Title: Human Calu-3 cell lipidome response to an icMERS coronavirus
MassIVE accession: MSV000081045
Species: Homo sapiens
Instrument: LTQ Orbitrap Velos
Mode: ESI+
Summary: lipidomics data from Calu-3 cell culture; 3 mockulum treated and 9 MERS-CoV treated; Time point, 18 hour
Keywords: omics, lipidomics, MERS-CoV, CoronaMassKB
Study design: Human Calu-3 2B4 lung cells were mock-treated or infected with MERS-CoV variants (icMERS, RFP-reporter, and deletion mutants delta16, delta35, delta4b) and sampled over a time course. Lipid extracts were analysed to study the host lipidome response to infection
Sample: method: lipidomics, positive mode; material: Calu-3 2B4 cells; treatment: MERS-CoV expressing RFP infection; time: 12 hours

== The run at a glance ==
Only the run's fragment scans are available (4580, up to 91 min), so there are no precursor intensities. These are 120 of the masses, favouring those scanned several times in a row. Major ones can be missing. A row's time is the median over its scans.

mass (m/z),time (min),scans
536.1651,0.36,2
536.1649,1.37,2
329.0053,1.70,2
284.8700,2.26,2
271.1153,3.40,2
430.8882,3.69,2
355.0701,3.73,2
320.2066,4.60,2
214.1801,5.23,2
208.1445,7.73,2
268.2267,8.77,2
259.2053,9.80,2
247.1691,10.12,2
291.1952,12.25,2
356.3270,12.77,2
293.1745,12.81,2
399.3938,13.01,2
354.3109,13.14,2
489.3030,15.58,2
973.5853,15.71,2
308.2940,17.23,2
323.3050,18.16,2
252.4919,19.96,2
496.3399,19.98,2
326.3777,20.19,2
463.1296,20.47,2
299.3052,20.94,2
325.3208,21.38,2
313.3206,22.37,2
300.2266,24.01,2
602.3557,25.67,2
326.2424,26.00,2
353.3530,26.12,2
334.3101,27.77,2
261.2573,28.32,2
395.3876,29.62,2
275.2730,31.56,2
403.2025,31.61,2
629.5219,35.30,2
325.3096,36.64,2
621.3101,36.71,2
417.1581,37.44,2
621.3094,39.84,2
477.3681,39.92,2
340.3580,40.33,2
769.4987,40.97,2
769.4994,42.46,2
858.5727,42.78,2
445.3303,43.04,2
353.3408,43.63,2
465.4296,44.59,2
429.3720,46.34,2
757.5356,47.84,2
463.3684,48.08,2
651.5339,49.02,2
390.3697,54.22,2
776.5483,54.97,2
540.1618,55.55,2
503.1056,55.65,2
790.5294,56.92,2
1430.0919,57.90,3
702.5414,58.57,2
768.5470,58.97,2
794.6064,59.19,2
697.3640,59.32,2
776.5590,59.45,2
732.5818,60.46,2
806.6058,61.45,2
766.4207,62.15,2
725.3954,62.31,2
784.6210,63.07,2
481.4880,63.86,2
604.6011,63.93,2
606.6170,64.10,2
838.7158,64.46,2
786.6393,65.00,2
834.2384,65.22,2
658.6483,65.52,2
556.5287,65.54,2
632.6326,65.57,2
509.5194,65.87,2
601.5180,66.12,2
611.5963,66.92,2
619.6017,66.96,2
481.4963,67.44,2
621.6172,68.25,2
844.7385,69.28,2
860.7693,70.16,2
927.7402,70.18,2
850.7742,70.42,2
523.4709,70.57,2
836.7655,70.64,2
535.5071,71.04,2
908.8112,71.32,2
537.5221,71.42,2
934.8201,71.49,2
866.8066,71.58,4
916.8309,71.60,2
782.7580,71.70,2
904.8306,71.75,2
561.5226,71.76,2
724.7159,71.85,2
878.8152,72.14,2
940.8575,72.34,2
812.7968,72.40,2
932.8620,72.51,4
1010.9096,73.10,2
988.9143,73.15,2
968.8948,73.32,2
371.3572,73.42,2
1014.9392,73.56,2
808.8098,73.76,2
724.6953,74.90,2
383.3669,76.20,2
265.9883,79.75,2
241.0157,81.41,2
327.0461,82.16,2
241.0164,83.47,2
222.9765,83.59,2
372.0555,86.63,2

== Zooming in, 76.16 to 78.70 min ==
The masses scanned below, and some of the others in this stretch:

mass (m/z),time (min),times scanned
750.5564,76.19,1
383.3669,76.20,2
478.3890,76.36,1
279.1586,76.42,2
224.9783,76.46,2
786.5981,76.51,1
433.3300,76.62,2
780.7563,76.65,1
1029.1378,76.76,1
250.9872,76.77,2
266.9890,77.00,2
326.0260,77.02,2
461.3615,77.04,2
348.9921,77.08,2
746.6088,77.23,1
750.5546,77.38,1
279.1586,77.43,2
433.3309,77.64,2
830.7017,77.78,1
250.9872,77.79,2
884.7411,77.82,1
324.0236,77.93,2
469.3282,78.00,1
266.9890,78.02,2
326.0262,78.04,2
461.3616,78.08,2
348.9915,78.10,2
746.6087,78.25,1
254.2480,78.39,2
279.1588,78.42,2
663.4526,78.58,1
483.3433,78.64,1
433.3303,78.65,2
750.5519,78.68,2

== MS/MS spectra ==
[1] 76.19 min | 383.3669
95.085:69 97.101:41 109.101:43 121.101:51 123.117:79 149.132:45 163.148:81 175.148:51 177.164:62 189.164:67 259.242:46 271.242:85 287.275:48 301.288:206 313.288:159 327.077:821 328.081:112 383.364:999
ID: Small ions: 163.148 C12H19+, 149.132 C11H17+, 123.117 C9H15+, 121.101 C9H13+, 109.101 C8H13+, 95.085 C7H11+.

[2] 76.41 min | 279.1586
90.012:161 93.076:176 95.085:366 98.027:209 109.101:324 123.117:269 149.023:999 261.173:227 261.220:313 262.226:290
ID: Likely formula C16H22O4 ([M+H]+, ion C16H23O4+). This scan alone may not settle the call. Estimated probability 0.89.
Structure candidates for C16H22O4 [M+H]+, most likely first:
0.27 Dibutyl phthalate, CCCCOC(=O)c1ccccc1C(=O)OCCCC
0.03 Octyl hydrogen phthalate, CCCCCCCCOC(=O)c1ccccc1C(=O)O
0.03 Diisobutyl phthalate, CC(C)COC(=O)c1ccccc1C(=O)OCC(C)C
0.67 something else
Peak formulas, by exact mass:
149.023 C8H5O3+
123.117 C9H15+
109.101 C8H13+
95.085 C7H11+

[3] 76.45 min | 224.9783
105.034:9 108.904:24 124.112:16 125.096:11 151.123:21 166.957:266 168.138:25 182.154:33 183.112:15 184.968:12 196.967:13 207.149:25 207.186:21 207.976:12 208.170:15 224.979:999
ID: No confident match or formula.

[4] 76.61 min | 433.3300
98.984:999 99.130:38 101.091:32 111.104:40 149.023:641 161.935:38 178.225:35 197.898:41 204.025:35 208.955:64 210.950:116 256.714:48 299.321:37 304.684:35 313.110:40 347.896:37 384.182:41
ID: Ion formula probably C27H45O4+. Much of the strong signal is not assigned to this ion.

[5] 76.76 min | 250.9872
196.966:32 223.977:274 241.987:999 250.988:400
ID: Likely inorganic or metal-containing ion. Estimated probability 0.80.

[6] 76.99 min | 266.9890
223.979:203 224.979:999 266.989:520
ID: Likely inorganic or metal-containing ion. Estimated probability 0.80.

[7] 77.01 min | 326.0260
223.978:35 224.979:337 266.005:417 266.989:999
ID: Precursor loses C2H4O2 to 266.005. Tentative formulas, best first: C14H7F3NO5+ 0.17.

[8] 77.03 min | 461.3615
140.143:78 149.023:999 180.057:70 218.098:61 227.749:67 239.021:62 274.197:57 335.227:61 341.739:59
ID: Ion formula probably C29H49O4+. Estimated probability 0.71.
Structure candidates for C29H48O4 [M+H]+, most likely first:
0.17 1-O-decyl 2-O-undecyl benzene-1,2-dicarboxylate, CCCCCCCCCCCOC(=O)c1ccccc1C(=O)OCCCCCCCCCC
0.07 1-O-decyl 2-O-(9-methyldecyl) benzene-1,2-dicarboxylate, CCCCCCCCCCOC(=O)c1ccccc1C(=O)OCCCCCCCCC(C)C
0.04 CCCCCCCCCCCCCCOC(=O)c1ccccc1C(=O)OC(C)CCC(C)C
0.04 2-O-(8-methylnonyl) 1-O-undecyl benzene-1,2-dicarboxylate, CCCCCCCCCCCOC(=O)c1ccccc1C(=O)OCCCCCCCC(C)C
0.04 1-O-butyl 2-O-heptadecyl benzene-1,2-dicarboxylate, CCCCCCCCCCCCCCCCCOC(=O)c1ccccc1C(=O)OCCCC
0.64 something else
Peak formulas, by exact mass:
149.023 C8H5O3+

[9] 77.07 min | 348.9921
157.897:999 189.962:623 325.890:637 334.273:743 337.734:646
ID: Likely inorganic or metal-containing ion. Estimated probability 0.65.

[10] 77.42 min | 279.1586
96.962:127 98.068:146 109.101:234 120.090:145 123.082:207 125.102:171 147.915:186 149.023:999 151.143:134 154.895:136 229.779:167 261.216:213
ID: Likely formula C16H22O4 ([M+H]+, ion C16H23O4+).

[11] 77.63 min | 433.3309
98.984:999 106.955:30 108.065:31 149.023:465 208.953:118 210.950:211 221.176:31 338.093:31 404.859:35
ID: Ion formula probably C27H45O4+. Much of the strong signal is not assigned to this ion.

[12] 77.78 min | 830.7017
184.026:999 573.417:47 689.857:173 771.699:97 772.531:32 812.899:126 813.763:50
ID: Ion formula probably C48H97NO7P+. This scan alone may not settle the call. Much of the strong signal is not assigned to this ion.

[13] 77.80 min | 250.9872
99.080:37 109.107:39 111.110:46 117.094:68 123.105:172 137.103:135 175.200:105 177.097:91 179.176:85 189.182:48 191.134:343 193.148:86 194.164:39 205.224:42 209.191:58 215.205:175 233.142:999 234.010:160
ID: Likely inorganic or metal-containing ion. This scan alone may not settle the call. Estimated probability 0.78.

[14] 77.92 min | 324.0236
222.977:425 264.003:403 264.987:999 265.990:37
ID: Precursor loses C2H4O2 to 264.003. Tentative formulas, best first: C11H12NNaO7P+ 0.31; C6H16NO10P2+ 0.11.

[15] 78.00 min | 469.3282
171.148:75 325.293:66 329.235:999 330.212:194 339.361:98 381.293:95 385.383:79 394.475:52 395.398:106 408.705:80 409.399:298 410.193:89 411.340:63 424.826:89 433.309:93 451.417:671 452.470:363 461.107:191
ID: Ion formula probably C28H46NaO4+. This ion alone may not settle the call.

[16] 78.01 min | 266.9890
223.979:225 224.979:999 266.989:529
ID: Likely inorganic or metal-containing ion. Estimated probability 0.80.

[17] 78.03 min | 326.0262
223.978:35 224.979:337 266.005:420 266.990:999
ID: Precursor loses C2H4O2 to 266.005. Tentative formulas, best first: C14H7F3NO5+ 0.33.

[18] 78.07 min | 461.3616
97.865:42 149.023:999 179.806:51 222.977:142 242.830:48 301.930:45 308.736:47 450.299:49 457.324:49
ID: Ion formula probably C29H49O4+. Estimated probability 0.71.
Structure candidates for C29H48O4 [M+H]+, most likely first:
0.17 1-O-decyl 2-O-undecyl benzene-1,2-dicarboxylate, CCCCCCCCCCCOC(=O)c1ccccc1C(=O)OCCCCCCCCCC
0.06 1-O-decyl 2-O-(9-methyldecyl) benzene-1,2-dicarboxylate, CCCCCCCCCCOC(=O)c1ccccc1C(=O)OCCCCCCCCC(C)C
0.05 1-O-hexadecyl 2-O-(3-methylbutyl) benzene-1,2-dicarboxylate, CCCCCCCCCCCCCCCCOC(=O)c1ccccc1C(=O)OCCC(C)C
0.04 CCCCCCCCCCCCCCOC(=O)c1ccccc1C(=O)OC(C)CCC(C)C
0.04 2-O-(8-methylnonyl) 1-O-undecyl benzene-1,2-dicarboxylate, CCCCCCCCCCCOC(=O)c1ccccc1C(=O)OCCCCCCCC(C)C
0.64 something else
Peak formulas, by exact mass:
149.023 C8H5O3+

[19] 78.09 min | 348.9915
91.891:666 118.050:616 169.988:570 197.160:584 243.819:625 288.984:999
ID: Likely inorganic or metal-containing ion. Estimated probability 0.65.

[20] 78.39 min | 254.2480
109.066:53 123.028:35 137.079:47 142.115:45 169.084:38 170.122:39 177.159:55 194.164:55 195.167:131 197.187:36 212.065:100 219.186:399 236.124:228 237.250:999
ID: The ion is C16H32NO+. This scan alone may not settle the call. Much of the strong signal is not assigned to this ion.

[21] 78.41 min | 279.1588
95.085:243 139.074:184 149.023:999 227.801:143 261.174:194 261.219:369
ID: The ion is C16H23O4+. This scan alone may not settle the call. Estimated probability 0.94.
Structure candidates for C16H22O4 [M+H]+, most likely first:
0.14 Octyl hydrogen phthalate, CCCCCCCCOC(=O)c1ccccc1C(=O)O
0.05 Diisobutyl phthalate, CC(C)COC(=O)c1ccccc1C(=O)OCC(C)C
0.03 Dibutyl phthalate, CCCCOC(=O)c1ccccc1C(=O)OCCCC
0.78 something else
Peak formulas, by exact mass:
149.023 C8H5O3+
95.085 C7H11+

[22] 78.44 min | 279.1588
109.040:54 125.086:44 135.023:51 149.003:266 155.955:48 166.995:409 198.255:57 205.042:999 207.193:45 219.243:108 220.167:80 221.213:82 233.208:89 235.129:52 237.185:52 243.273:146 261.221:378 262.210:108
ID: The ion is C16H23O4+. This scan alone may not settle the call. Much of the strong signal is not assigned to this ion.

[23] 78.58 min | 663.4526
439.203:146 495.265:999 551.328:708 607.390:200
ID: Tentatively Tris(2,4-di-tert-butylphenyl)phosphate, CC(C)(C)c1ccc(OP(=O)(Oc2ccc(C(C)(C)C)cc2C(C)(C)C)Oc2ccc(C(C)(C)C)cc2C(C)(C)C)c(C(C)(C)C)c1 (C42H63O4P, [M+H]+). Estimated probability 0.54.
Structure candidates for C42H63O4P [M+H]+, most likely first:
0.54 Tris(2,4-di-tert-butylphenyl)phosphate, CC(C)(C)c1ccc(OP(=O)(Oc2ccc(C(C)(C)C)cc2C(C)(C)C)Oc2ccc(C(C)(C)C)cc2C(C)(C)C)c(C(C)(C)C)c1
0.04 tris(3,5-ditert-butylphenyl) phosphate, CC(C)(C)c1cc(OP(=O)(Oc2cc(C(C)(C)C)cc(C(C)(C)C)c2)Oc2cc(C(C)(C)C)cc(C(C)(C)C)c2)cc(C(C)(C)C)c1
0.42 something else
Peak formulas, by exact mass:
607.390 C38H56O4P+
551.328 C34H48O4P+
495.265 C30H40O4P+
439.203 C26H32O4P+

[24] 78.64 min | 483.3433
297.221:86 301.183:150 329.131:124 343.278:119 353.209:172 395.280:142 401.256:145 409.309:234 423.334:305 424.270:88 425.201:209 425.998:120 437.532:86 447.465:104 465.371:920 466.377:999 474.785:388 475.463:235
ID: Ion formula probably C29H48NaO4+. This scan alone may not settle the call.

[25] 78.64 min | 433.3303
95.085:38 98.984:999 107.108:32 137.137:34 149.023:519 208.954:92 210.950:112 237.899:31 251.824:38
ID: Ion formula probably C27H45O4+. Much of the strong signal is not assigned to this ion.

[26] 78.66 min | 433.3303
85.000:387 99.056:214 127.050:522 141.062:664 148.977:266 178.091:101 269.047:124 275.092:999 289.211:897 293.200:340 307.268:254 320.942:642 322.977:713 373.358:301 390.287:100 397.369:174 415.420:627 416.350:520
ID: Ion formula probably C27H45O4+. This scan alone may not settle the call. Much of the strong signal is not assigned to this ion.

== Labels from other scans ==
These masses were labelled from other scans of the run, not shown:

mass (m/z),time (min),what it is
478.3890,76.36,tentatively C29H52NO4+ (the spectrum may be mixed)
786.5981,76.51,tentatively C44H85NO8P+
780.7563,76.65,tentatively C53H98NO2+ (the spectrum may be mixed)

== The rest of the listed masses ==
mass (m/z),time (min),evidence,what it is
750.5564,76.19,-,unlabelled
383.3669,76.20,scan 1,unlabelled
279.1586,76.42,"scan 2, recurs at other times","probably C16H22O4 [M+H]+ (perhaps background, or a peak's tail)"
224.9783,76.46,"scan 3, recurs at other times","unlabelled (perhaps background, or a peak's tail)"
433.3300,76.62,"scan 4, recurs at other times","tentatively C27H45O4+ (the spectrum may be mixed) (perhaps background, or a peak's tail)"
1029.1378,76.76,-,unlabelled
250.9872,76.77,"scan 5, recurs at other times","probably an inorganic or metal-containing ion (perhaps background, or a peak's tail)"
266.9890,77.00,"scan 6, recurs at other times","probably an inorganic or metal-containing ion (perhaps background, or a peak's tail)"
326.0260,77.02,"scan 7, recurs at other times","unlabelled (perhaps background, or a peak's tail)"
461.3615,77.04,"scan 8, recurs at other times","tentatively C29H49O4+ (perhaps background, or a peak's tail)"
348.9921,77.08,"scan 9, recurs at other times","probably an inorganic or metal-containing ion (perhaps background, or a peak's tail)"
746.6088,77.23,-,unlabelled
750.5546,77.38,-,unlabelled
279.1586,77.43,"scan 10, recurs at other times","probably C16H22O4 [M+H]+ (perhaps background, or a peak's tail)"
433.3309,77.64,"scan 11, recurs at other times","tentatively C27H45O4+ (the spectrum may be mixed) (perhaps background, or a peak's tail)"
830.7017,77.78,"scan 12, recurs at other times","tentatively C48H97NO7P+ (the spectrum may be mixed) (perhaps background, or a peak's tail)"
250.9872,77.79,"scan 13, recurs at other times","probably an inorganic or metal-containing ion (perhaps background, or a peak's tail)"
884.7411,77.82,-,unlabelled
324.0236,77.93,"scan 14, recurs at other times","unlabelled (perhaps background, or a peak's tail)"
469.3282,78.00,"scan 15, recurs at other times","tentatively C28H46NaO4+ (perhaps background, or a peak's tail)"
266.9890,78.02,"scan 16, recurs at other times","probably an inorganic or metal-containing ion (perhaps background, or a peak's tail)"
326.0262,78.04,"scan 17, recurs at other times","unlabelled (perhaps background, or a peak's tail)"
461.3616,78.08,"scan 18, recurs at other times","tentatively C29H49O4+ (perhaps background, or a peak's tail)"
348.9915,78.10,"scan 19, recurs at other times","probably an inorganic or metal-containing ion (perhaps background, or a peak's tail)"
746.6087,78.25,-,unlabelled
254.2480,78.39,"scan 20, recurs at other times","probably C16H32NO+ (the spectrum may be mixed) (perhaps background, or a peak's tail)"
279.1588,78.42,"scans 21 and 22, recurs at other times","probably C16H23O4+ (perhaps background, or a peak's tail)"
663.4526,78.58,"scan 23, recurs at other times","tentatively Tris(2,4-di-tert-butylphenyl)phosphate, C42H63O4P [M+H]+, usually a lab contaminant (perhaps background, or a peak's tail)"
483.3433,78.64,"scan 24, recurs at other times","tentatively C29H48NaO4+ (perhaps background, or a peak's tail)"
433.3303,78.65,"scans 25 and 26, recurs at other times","tentatively C27H45O4+ (the spectrum may be mixed) (perhaps background, or a peak's tail)"
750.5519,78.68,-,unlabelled